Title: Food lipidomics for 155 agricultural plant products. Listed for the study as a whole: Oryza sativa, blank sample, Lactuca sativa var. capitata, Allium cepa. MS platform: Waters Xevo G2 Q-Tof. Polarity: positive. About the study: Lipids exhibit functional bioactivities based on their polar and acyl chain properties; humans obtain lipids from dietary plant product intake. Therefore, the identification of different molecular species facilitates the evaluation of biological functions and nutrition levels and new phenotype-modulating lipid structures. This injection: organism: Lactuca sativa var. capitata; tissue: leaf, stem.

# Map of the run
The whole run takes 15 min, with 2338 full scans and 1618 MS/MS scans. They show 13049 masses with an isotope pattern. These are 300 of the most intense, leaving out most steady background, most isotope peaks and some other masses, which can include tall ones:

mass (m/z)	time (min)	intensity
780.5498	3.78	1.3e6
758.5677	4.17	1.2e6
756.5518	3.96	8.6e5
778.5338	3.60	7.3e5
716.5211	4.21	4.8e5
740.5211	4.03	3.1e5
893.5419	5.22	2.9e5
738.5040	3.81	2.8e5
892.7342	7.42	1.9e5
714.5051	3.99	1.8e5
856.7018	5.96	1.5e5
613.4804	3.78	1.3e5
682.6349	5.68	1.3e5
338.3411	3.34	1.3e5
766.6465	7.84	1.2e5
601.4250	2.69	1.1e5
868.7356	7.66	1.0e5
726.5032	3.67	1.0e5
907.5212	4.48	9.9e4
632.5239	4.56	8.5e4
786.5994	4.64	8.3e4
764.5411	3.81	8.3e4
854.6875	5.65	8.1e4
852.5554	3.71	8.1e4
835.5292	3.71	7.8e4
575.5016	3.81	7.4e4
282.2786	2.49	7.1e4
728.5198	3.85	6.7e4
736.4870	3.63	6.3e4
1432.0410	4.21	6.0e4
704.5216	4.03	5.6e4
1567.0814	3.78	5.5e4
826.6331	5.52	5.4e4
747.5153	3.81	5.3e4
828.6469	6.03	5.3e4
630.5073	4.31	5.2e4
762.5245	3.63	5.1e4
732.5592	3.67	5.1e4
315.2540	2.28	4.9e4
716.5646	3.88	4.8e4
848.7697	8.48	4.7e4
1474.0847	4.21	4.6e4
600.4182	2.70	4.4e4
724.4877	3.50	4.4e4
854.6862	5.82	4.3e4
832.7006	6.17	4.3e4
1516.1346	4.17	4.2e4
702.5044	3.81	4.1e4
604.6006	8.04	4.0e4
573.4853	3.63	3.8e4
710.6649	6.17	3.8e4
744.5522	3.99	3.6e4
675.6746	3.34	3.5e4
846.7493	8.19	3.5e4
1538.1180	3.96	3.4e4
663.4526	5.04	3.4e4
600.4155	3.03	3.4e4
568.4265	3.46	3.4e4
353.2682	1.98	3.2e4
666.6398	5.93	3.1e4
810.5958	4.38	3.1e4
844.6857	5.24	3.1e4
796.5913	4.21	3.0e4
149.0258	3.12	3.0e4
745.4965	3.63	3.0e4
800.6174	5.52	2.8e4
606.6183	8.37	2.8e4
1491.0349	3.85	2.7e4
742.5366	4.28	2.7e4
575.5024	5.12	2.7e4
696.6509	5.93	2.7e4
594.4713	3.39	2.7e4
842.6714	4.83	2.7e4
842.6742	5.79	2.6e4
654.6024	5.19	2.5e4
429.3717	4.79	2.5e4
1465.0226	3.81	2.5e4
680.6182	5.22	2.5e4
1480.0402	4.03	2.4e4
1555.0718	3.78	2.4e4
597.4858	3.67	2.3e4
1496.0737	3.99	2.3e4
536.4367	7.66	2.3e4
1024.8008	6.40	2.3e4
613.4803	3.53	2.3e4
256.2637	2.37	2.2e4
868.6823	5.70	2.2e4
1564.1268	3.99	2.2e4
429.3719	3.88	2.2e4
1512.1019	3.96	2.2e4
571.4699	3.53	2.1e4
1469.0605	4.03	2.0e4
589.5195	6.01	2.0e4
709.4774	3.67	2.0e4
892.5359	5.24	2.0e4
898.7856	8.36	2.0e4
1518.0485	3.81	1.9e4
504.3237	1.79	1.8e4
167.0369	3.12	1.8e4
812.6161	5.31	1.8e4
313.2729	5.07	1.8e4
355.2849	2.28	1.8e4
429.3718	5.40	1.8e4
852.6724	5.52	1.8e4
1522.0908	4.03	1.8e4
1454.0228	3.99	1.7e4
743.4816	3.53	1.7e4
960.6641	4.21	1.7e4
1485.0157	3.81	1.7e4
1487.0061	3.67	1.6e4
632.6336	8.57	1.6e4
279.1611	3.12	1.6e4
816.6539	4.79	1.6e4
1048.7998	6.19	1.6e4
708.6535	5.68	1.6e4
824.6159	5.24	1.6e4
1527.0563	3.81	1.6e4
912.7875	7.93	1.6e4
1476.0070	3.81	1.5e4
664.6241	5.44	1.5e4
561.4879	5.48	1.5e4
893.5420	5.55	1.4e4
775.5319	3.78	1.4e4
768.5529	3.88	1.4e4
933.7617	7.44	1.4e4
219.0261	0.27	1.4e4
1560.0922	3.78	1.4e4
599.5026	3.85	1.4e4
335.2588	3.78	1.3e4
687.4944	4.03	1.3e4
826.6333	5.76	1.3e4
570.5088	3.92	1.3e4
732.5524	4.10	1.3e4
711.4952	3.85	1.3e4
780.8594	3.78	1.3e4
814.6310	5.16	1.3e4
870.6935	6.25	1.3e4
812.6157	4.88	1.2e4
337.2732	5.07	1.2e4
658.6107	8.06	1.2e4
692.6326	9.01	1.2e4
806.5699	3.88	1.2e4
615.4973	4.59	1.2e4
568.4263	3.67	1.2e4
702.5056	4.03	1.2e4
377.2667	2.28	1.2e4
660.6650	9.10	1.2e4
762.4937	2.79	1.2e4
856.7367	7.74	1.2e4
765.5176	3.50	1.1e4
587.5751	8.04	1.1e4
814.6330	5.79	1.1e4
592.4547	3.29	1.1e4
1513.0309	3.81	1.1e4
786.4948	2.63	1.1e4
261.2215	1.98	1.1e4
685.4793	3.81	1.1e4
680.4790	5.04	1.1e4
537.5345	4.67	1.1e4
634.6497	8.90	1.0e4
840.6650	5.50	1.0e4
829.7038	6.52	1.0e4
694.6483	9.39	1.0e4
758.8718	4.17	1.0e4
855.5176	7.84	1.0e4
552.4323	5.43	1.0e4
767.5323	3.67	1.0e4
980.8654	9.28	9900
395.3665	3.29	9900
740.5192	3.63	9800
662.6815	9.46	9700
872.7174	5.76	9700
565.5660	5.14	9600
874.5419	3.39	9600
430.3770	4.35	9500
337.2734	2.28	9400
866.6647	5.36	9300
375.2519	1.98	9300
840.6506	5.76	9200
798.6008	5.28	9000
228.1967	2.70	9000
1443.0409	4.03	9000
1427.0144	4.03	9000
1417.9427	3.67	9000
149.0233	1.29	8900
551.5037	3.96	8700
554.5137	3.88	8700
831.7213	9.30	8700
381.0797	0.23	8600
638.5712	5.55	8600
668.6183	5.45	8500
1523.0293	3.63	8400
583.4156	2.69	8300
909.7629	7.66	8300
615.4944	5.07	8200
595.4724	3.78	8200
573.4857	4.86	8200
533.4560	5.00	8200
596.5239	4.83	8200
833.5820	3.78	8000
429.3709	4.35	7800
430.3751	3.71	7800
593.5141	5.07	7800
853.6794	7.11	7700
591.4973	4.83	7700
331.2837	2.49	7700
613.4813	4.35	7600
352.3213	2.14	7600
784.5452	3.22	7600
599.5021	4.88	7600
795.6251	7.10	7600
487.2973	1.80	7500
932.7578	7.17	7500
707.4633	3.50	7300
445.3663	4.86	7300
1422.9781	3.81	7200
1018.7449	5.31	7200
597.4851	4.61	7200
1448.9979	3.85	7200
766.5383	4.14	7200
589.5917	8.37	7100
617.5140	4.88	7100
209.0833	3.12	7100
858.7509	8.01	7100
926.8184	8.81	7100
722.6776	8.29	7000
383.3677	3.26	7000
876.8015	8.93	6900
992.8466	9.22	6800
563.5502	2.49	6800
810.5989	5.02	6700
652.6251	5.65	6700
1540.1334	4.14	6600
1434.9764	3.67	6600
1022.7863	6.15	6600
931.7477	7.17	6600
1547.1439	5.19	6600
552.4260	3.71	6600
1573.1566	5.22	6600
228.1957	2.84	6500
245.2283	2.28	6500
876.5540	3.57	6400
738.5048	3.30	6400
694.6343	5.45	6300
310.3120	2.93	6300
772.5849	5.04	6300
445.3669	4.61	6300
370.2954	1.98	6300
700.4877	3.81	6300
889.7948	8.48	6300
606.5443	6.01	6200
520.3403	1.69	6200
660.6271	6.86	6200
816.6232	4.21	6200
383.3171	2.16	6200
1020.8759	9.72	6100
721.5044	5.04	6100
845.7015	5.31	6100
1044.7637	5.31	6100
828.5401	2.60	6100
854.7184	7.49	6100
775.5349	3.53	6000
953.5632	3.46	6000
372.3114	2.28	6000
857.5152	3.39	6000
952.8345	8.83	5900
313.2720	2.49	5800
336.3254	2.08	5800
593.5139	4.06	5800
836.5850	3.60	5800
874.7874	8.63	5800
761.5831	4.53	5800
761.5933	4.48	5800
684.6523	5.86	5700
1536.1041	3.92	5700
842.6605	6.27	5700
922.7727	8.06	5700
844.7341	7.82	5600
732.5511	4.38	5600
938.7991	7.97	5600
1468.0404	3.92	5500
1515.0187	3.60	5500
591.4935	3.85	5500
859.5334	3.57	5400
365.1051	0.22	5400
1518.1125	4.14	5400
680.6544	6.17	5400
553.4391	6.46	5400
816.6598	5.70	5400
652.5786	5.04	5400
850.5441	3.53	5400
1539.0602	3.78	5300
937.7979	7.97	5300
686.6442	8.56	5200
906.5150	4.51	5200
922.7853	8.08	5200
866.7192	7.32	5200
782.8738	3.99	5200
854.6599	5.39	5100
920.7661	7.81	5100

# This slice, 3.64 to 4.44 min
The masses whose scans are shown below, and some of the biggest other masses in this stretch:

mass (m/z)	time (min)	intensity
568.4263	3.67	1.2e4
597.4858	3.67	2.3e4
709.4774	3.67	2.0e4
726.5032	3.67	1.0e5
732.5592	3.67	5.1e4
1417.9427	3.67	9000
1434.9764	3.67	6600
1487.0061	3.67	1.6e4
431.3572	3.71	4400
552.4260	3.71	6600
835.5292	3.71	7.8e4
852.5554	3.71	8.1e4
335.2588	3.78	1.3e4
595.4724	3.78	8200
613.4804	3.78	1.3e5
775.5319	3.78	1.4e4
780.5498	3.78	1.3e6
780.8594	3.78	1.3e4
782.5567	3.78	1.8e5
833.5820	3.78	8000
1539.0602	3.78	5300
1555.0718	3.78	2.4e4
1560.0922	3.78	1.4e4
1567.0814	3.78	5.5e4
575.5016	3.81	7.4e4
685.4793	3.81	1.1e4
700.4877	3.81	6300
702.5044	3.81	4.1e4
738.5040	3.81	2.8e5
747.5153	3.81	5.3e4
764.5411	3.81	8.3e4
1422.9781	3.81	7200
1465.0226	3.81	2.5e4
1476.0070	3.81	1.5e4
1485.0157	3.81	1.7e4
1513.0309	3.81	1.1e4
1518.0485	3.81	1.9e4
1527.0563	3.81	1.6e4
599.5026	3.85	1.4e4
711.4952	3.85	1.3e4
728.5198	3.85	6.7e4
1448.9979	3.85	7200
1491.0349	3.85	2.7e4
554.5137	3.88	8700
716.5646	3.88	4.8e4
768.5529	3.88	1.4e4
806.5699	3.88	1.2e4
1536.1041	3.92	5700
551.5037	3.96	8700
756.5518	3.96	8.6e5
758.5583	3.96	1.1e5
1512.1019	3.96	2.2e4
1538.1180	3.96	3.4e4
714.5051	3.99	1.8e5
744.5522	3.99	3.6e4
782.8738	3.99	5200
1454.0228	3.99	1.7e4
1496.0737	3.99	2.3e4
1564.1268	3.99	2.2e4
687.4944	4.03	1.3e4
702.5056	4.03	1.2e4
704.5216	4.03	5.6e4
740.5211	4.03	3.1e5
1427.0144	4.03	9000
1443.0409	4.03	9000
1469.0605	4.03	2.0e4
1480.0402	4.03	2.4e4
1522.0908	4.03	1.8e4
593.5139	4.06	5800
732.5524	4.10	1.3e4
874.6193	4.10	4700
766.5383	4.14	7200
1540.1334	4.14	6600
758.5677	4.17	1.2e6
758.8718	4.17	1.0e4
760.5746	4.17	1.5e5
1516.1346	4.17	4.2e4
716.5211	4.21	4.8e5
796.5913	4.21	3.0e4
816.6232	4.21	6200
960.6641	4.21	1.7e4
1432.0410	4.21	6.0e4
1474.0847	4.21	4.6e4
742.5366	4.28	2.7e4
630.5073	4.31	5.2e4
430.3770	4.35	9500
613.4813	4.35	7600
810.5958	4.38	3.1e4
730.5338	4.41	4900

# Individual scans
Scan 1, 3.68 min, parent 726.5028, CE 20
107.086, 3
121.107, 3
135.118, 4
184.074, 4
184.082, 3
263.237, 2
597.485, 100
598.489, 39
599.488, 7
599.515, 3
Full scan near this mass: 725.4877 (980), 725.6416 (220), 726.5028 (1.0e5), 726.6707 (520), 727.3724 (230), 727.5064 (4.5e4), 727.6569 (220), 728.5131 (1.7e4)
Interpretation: The ion is C40H73NO8P+.

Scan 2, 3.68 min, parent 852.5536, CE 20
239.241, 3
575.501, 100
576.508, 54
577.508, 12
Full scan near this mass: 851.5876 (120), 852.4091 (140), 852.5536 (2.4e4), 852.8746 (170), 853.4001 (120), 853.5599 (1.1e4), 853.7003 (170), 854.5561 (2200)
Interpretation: PI 34:2, C43H79O13P, [M+NH4]+; phosphatidylinositol by its class-specific fragments.
Peak assignments: 575.501 = C37H67O4+

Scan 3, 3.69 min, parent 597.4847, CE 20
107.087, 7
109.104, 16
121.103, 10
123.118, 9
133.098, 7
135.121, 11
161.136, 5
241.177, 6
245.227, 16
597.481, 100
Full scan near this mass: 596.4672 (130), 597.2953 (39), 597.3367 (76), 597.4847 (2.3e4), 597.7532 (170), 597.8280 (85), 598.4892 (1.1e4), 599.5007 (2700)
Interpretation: No confident formula. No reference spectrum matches.

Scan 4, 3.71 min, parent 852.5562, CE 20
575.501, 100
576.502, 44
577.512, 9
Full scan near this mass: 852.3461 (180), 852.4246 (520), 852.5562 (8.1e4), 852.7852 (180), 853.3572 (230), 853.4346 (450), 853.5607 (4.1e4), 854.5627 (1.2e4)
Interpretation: [M+NH4]+ of PI 34:2, C43H79O13P (rule-based lipid annotation).
Peak assignments: 575.501 = C37H67O4+

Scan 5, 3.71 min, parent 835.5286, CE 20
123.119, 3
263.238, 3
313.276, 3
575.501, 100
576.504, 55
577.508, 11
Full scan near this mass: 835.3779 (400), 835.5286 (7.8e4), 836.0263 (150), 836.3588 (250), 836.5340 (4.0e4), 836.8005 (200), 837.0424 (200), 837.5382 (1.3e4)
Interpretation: Elutes with scan 2, and the two masses fit one molecule, C43H79O13P, as [M+NH4]+ there and [M+H]+ here. Tentatively the lipid PI 34:2 (C43H79O13P, [M+H]+).
Peak assignments: 575.501 = C37H67O4+

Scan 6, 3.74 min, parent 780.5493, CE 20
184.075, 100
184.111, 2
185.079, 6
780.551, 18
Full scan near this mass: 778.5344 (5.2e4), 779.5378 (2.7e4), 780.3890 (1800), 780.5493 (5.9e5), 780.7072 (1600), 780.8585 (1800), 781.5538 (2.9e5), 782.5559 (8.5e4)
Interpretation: C44H79NO8P+; most likely C44H78NO8P as [M+H]+. No structure assigned. Class: Glycerophospholipids.
Peak assignments: 780.551 = C44H79NO8P+ precursor; 184.075 = C12H10NO+

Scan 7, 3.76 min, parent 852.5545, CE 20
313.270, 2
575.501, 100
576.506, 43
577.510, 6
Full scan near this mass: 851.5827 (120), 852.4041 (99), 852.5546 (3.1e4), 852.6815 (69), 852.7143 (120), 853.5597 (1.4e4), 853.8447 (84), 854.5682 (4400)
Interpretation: PI 34:2, C43H79O13P, [M+NH4]+; phosphatidylinositol by its class-specific fragments.
Peak assignments: 575.501 = C37H67O4+

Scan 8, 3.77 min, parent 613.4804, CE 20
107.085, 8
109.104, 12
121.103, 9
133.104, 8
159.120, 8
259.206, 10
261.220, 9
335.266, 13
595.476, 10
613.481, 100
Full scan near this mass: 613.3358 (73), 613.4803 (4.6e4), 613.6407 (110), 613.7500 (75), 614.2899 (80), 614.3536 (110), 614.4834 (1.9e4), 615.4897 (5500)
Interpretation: The ion is C39H65O5+.

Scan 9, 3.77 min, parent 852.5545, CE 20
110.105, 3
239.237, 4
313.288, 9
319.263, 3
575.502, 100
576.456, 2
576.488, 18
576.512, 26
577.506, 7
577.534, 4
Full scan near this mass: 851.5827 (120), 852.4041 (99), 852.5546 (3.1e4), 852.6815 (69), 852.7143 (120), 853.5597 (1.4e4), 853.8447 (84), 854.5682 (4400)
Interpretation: Tentative composition C43H83NO13P+.
Peak assignments: 577.506 = C33H69O7+; 575.502 = C37H67O4+; 313.288 = C23H37+; 239.237 = C16H31O+

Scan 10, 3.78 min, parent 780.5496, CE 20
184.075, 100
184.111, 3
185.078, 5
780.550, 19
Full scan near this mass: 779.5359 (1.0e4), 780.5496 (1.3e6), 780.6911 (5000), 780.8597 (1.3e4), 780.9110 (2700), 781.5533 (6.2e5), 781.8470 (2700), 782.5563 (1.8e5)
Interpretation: phosphatidylcholine; PC 36:5; C44H78NO8P; [M+H]+. Only the total of carbons and double bonds is known.
Peak assignments: 780.550 = C44H79NO8P+ precursor; 184.075 = C12H10NO+

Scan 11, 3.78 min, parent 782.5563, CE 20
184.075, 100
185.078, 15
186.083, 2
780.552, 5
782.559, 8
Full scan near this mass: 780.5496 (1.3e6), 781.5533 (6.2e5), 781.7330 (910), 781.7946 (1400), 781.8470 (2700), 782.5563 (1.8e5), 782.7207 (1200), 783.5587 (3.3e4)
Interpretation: Likely the lipid PC 36:5 (C44H78NO8P, [M+H]+). What was isolated is the M+2 isotope of that ion.

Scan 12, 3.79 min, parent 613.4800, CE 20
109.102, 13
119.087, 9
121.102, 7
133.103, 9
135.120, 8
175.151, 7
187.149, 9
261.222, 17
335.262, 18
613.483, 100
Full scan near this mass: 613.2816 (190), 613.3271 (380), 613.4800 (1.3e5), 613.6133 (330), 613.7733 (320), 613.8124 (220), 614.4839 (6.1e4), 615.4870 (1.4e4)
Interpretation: Tentative composition C39H65O5+. A better scan would help confirm this.

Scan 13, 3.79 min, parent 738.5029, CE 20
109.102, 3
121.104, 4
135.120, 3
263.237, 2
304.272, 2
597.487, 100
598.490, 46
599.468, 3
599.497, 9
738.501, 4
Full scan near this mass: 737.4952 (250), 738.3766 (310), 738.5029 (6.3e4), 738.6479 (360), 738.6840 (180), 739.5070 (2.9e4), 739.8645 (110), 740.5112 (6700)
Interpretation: Lipid: PE 36:5 (C41H72NO8P, [M+H]+). Only the total of carbons and double bonds is known.
Peak assignments: 738.501 = C41H73NO8P+ precursor; 597.487 = C39H65O4+ (C2H8NO4P lost)

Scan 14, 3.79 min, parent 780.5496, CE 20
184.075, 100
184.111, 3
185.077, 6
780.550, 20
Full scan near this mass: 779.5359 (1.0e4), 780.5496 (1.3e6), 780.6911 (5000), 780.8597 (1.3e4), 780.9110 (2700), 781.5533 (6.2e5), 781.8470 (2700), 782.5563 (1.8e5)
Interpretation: C44H79NO8P+; most likely C44H78NO8P as [M+H]+. No structure assigned. Class: Glycerophospholipids. A better scan would help confirm this.
Peak assignments: 780.550 = C44H79NO8P+ precursor; 184.075 = C12H10NO+

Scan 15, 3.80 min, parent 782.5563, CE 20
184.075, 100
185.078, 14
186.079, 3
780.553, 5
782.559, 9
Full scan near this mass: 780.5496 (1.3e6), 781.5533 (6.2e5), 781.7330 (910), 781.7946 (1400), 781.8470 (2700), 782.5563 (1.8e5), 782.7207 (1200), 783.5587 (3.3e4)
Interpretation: Likely the lipid PC 36:5 (C44H78NO8P, [M+H]+). What was isolated is the M+2 isotope of that ion.

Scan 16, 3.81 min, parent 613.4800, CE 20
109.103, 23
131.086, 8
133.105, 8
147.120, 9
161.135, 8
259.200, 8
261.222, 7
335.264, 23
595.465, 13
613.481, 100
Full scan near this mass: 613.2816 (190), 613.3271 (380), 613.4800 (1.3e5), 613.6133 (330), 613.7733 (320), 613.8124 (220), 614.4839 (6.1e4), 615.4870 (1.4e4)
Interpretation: Tentative composition C39H65O5+. A better scan would help confirm this.

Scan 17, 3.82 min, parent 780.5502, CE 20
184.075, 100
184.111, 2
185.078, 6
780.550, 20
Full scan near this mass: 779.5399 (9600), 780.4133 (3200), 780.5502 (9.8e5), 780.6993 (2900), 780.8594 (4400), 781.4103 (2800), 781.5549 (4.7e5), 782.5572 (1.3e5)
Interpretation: C44H79NO8P+; most likely C44H78NO8P as [M+H]+. No structure assigned. Class: Glycerophospholipids.
Peak assignments: 780.550 = C44H79NO8P+ precursor; 184.075 = C12H10NO+

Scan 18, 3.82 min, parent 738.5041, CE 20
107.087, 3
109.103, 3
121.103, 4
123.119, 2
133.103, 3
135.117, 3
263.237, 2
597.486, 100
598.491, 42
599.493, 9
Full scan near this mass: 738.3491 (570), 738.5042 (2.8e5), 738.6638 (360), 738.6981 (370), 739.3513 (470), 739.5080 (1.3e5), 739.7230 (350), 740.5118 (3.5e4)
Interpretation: [M+H]+ of PE 36:5, C41H72NO8P (rule-based lipid annotation).

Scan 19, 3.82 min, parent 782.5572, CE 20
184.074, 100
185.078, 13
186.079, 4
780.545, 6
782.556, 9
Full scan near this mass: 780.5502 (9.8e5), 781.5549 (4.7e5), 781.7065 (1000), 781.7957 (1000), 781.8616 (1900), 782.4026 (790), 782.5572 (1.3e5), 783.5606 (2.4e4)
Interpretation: The ion is C44H79NO8P+. What was isolated is the M+2 isotope of that ion.

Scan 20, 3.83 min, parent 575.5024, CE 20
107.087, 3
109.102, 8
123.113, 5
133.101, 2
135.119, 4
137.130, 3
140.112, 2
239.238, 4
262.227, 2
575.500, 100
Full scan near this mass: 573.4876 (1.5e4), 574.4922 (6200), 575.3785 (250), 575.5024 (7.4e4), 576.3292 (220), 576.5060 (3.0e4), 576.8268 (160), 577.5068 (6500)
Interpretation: Tentative composition C37H67O4+.

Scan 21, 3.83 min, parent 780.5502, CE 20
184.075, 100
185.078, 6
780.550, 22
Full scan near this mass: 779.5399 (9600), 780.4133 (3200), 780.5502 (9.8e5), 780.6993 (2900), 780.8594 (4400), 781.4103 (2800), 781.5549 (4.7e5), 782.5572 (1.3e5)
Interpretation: The ion is C44H79NO8P+. A better scan would help confirm this.

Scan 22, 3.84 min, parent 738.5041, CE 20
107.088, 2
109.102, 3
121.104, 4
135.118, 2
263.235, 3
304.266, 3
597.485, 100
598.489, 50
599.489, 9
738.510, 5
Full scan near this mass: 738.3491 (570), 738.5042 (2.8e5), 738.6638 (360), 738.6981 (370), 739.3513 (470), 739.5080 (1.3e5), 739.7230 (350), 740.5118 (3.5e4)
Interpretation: PE 36:5, C41H72NO8P, [M+H]+; phosphatidylethanolamine by its class-specific fragments.

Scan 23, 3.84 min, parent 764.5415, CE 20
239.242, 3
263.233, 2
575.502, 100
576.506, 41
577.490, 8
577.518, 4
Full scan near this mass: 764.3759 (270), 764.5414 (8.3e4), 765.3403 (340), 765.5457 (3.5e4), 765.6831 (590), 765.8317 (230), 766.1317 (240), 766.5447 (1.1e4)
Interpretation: [M+NH4]+ of PG 34:2, C40H75O10P (rule-based lipid annotation).
Peak assignments: 577.518 = C37H69O4+ (C3H10NO6P lost); 575.502 = C37H67O4+

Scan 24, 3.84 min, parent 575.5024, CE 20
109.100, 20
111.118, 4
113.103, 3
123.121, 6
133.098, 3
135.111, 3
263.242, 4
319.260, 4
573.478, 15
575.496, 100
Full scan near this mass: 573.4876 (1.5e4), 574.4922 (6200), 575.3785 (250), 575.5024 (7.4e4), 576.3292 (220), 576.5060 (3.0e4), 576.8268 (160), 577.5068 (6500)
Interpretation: Elutes with scan 23, which has this ion among its fragments, so it may be a piece formed before the scan. From this scan alone: No confident formula. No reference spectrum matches.

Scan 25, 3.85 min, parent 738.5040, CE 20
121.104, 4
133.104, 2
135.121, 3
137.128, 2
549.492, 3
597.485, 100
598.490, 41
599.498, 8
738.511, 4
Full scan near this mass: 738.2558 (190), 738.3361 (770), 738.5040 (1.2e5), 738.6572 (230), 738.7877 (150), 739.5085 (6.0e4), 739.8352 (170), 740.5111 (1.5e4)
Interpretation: PE 36:5, C41H72NO8P, [M+H]+; phosphatidylethanolamine by its class-specific fragments.

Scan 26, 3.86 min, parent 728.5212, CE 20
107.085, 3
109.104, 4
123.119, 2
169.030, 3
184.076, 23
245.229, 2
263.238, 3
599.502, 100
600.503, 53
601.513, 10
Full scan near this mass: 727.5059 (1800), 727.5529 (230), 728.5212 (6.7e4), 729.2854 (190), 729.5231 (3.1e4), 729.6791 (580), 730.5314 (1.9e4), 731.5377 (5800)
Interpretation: Tentative composition C40H75NO8P+.
Peak assignments: 599.502 = C39H67O4+; 184.076 = C12H10NO+

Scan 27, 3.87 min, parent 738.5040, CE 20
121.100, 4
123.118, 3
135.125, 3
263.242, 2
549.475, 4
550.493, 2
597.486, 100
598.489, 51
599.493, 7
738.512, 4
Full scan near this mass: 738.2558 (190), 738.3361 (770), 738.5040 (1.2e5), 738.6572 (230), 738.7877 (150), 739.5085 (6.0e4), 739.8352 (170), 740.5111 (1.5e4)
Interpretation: phosphatidylethanolamine; PE 36:5; C41H72NO8P; [M+H]+.

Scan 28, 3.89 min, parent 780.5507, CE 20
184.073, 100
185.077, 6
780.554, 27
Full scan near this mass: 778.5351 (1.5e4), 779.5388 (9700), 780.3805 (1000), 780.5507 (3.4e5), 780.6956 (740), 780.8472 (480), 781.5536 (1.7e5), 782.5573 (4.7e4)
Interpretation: C44H79NO8P+; most likely C44H78NO8P as [M+H]+. No structure assigned. Class: Glycerophospholipids.
Peak assignments: 780.554 = C44H79NO8P+ precursor; 184.073 = C5H15NO4P+

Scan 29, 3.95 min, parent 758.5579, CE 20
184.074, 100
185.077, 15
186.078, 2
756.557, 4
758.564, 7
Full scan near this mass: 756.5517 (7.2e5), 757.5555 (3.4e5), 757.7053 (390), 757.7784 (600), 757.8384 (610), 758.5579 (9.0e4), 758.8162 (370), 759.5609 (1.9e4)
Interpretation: Likely the lipid PC 34:3 (C42H78NO8P, [M+H]+). What was isolated is the M+2 isotope of that ion.

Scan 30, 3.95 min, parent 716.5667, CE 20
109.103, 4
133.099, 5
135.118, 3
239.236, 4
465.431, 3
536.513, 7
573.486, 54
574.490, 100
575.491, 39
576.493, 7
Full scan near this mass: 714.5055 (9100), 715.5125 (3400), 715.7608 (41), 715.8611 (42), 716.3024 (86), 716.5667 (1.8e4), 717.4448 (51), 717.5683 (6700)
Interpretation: The ion is C40H78NO9+. A better scan would help confirm this.

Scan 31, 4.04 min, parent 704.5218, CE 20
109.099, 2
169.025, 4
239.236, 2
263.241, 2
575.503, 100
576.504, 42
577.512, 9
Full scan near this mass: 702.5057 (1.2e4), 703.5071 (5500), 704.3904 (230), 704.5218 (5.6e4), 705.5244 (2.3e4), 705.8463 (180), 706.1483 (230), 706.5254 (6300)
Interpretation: [M+NH4]+ of C38H71O8P; a weak lead is CCCCCC=CCC=CCCCCCCCC(=O)OC(COC(=O)CCCCCCCCCCCCCCC)COP(=O)(O)OC or something close to it. Class: Glycerophospholipids.
Peak assignments: 575.503 = C37H67O4+

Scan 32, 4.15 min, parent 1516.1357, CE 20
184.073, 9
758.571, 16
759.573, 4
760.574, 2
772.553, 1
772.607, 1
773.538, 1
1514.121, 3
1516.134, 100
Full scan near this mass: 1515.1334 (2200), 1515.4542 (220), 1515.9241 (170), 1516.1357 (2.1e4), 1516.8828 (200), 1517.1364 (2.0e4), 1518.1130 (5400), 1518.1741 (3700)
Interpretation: The ion is C84H161N2O16P2+. Another ion of the same compound would help confirm this.

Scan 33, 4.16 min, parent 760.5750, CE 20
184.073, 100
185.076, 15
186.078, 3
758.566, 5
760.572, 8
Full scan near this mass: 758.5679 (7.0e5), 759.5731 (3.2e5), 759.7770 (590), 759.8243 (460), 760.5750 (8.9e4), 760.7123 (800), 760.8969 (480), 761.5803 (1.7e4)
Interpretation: Likely the lipid PC 34:2 (C42H80NO8P, [M+H]+). What was isolated is the M+2 isotope of that ion.

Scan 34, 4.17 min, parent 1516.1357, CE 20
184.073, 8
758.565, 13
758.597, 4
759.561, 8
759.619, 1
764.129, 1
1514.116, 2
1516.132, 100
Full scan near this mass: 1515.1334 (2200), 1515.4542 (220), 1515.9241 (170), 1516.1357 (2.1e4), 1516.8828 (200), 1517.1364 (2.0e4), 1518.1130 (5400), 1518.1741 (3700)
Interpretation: The ion is C84H161N2O16P2+. Another ion of the same compound would help confirm this.

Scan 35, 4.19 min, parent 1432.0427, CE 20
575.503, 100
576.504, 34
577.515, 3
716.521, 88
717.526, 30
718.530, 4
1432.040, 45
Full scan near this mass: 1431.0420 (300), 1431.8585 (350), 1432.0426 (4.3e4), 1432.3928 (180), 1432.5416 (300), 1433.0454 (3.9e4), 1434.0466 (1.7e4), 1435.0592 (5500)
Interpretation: The ion is C78H149N2O16P2+. Another ion of the same compound would help confirm this. Some main peaks are unassigned, so the spectrum may be mixed.

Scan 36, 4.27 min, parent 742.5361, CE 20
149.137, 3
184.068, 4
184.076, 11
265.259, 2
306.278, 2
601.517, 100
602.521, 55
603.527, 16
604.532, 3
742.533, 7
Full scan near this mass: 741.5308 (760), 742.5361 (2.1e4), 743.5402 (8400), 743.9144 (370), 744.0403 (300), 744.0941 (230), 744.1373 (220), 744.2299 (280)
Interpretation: The ion is C41H77NO8P+. Class: Glycerophospholipids.
Peak assignments: 742.533 = C41H77NO8P+ precursor; 601.517 = C39H69O4+ (C2H8NO4P lost); 184.076 = C12H10NO+

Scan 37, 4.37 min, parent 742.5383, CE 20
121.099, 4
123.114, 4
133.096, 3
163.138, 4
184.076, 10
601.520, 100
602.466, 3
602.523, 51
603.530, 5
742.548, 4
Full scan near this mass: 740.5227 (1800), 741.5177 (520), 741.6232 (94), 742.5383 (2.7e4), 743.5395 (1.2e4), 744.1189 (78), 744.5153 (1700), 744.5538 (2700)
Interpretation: Tentative composition C41H77NO8P+. A better scan would help confirm this.
Peak assignments: 601.520 = C39H69O4+ (C2H8NO4P lost); 184.076 = C12H10NO+

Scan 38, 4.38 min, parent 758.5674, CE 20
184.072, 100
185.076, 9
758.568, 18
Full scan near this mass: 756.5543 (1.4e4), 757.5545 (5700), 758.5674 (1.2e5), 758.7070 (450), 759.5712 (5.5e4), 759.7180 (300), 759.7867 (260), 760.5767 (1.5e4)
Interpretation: The ion is C42H81NO8P+. A better scan would help confirm this.

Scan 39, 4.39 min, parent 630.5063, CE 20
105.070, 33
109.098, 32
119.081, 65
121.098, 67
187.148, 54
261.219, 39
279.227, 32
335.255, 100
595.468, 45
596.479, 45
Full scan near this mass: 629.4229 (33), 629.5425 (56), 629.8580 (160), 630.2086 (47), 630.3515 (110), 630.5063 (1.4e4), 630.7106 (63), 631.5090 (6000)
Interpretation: The ion is C39H68NO5+. A better scan would help confirm this. Some main peaks are unassigned, so the spectrum may be mixed.

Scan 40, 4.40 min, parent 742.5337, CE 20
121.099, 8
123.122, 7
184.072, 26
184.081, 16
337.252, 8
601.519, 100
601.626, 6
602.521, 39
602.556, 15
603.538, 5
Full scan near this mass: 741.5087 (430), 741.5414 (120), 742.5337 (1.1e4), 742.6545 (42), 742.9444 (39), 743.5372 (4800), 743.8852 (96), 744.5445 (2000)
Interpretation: Tentative composition C41H77NO8P+. Class: Glycerophospholipids.
Peak assignments: 603.538 = C39H71O4+ (C2H6NO4P lost); 601.519 = C39H69O4+ (C2H8NO4P lost)

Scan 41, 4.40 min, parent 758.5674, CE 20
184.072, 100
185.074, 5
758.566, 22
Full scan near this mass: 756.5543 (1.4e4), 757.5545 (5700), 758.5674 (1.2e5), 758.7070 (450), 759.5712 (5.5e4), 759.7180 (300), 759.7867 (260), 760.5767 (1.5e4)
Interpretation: The ion is C42H81NO8P+. A better scan would help confirm this.

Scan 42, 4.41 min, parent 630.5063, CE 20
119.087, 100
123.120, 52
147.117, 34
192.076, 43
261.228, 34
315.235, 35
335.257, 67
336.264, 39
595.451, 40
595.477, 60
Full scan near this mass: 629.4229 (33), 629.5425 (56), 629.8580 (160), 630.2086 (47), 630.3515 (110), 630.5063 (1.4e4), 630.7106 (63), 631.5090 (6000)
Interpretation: The ion is C39H68NO5+. A better scan would help confirm this.

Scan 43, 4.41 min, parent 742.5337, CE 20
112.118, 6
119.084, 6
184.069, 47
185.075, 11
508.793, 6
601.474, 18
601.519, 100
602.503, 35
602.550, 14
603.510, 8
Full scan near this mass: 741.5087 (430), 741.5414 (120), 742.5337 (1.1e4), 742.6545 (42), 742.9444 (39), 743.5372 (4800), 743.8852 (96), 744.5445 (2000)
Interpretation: Tentative composition C41H77NO8P+. Class: Glycerophospholipids.
Peak assignments: 603.510 = C35H72O5P+ (C6H5NO3 lost); 602.550 = C39H72NO3+ (C2H5O5P lost); 601.519 = C39H69O4+ (C2H8NO4P lost); 601.474 = C38H66O3P+

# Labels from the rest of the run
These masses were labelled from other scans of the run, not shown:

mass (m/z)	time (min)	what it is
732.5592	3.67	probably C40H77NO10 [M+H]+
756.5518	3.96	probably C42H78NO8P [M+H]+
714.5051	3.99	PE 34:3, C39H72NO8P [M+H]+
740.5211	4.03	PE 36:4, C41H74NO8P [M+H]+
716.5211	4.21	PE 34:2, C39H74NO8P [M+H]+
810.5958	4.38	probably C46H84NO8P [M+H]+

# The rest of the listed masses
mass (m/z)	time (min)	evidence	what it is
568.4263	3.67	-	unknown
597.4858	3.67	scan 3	unknown
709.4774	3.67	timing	probably [M+H]+ of the molecule that gives 726.5032 (C40H69O8P)
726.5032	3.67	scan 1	probably C40H73NO8P+, which with 709.4774, 1417.9427 and 1434.9764 fits [M+NH4]+ of C40H69O8P
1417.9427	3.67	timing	probably [2M+H]+ of the molecule that gives 726.5032 (C40H69O8P)
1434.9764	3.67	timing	probably [2M+NH4]+ of the molecule that gives 726.5032 (C40H69O8P)
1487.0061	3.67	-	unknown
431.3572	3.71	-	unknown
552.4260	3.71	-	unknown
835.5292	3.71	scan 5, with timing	probably [M+H]+ of the molecule that gives 852.5554 (PI 34:2)
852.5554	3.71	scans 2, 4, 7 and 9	PI 34:2, C43H79O13P [M+NH4]+
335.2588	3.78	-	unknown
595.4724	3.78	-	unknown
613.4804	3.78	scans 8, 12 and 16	probably C39H65O5+
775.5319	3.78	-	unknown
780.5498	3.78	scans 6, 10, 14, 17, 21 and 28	PC 36:5, C44H78NO8P [M+H]+
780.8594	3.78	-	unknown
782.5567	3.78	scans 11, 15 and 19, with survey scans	probably an isotope peak of 780.5498
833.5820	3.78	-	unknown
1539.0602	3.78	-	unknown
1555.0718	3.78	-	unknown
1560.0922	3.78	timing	probably [2M+H]+ of the molecule that gives 780.5498 (PC 36:5)
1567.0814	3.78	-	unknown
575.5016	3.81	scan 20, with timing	C37H67O4+, probably an in-source fragment of the molecule that gives 764.5411 (PG 34:2 or its isomer BMP)
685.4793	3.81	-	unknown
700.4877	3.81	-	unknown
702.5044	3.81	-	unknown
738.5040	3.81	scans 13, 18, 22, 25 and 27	PE 36:5, C41H72NO8P [M+H]+
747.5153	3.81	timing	probably [M+H]+ of the molecule that gives 764.5411 (PG 34:2 or its isomer BMP)
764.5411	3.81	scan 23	PG 34:2 or its isomer BMP, C40H75O10P [M+NH4]+
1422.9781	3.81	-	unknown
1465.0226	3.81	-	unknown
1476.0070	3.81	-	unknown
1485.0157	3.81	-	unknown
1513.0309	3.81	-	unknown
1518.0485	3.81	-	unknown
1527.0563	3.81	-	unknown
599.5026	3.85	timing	probably an in-source fragment of the molecule that gives 728.5198 (tentatively C40H75NO8P+)
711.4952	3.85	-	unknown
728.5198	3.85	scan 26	tentatively C40H75NO8P+
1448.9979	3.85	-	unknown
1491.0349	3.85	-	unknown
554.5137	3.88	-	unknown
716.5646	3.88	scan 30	probably C40H78NO9+
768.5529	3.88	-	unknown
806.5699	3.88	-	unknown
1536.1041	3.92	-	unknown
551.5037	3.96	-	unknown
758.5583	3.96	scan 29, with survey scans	probably an isotope peak of 756.5518
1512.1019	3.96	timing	probably [2M+H]+ of the molecule that gives 756.5518 (C42H78NO8P)
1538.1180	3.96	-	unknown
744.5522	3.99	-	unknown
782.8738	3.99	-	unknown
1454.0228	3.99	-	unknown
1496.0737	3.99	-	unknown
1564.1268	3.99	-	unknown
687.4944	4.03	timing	probably [M+H]+ of the molecule that gives 704.5216 (C38H71O8P)
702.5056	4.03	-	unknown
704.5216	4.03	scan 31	tentatively CCCCCC=CCC=CCCCCCCCC(=O)OC(COC(=O)CCCCCCCCCCCCCCC)COP(=O)(O)OC or an isomer, C38H71O8P [M+NH4]+
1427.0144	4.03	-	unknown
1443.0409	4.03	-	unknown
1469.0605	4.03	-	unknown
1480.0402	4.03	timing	probably [2M+H]+ of the molecule that gives 740.5211 (PE 36:4)
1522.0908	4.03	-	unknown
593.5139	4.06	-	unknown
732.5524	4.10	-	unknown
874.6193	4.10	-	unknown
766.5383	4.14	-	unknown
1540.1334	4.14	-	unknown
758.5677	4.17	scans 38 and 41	probably C42H81NO8P+
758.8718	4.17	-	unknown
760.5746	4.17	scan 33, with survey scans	probably an isotope peak of 758.5677
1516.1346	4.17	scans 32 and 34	probably C84H161N2O16P2+
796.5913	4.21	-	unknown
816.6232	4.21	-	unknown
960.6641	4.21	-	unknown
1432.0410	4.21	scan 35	probably C78H149N2O16P2+ (the spectrum may be mixed)
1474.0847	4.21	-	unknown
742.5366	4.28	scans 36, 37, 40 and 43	C41H77NO8P+
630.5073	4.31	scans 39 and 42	probably C39H68NO5+ (the spectrum may be mixed)
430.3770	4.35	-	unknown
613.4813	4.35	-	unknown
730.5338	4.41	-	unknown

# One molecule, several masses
- At 3.67 min, 4 masses probably come from one molecule, C40H69O8P: 726.5032 [M+NH4]+, 709.4774 [M+H]+, 1417.9427 [2M+H]+ and 1434.9764 [2M+NH4]+.
- At 3.71 min, 2 masses probably come from one molecule, PI 34:2 (C43H79O13P): 852.5554 [M+NH4]+ and 835.5292 [M+H]+.
- At 3.78 min, 2 masses probably come from one molecule, PC 36:5 (C44H78NO8P): 780.5498 [M+H]+ and 1560.0922 [2M+H]+.
- At 3.81 min, 3 masses probably come from one molecule, PG 34:2 or its isomer BMP (C40H75O10P): 764.5411 [M+NH4]+, 747.5153 [M+H]+ and 575.5016 fragment.
- At 3.96 min, 2 masses probably come from one molecule, C42H78NO8P: 756.5518 [M+H]+ and 1512.1019 [2M+H]+.
- At 4.03 min, 2 masses probably come from one molecule, PE 36:4 (C41H74NO8P): 740.5211 [M+H]+ and 1480.0402 [2M+H]+.
- At 4.03 min, 2 masses probably come from one molecule, tentatively CCCCCC=CCC=CCCCCCCCC(=O)OC(COC(=O)CCCCCCCCCCCCCCC)COP(=O)(O)OC or an isomer (C38H71O8P): 704.5216 [M+NH4]+ and 687.4944 [M+H]+.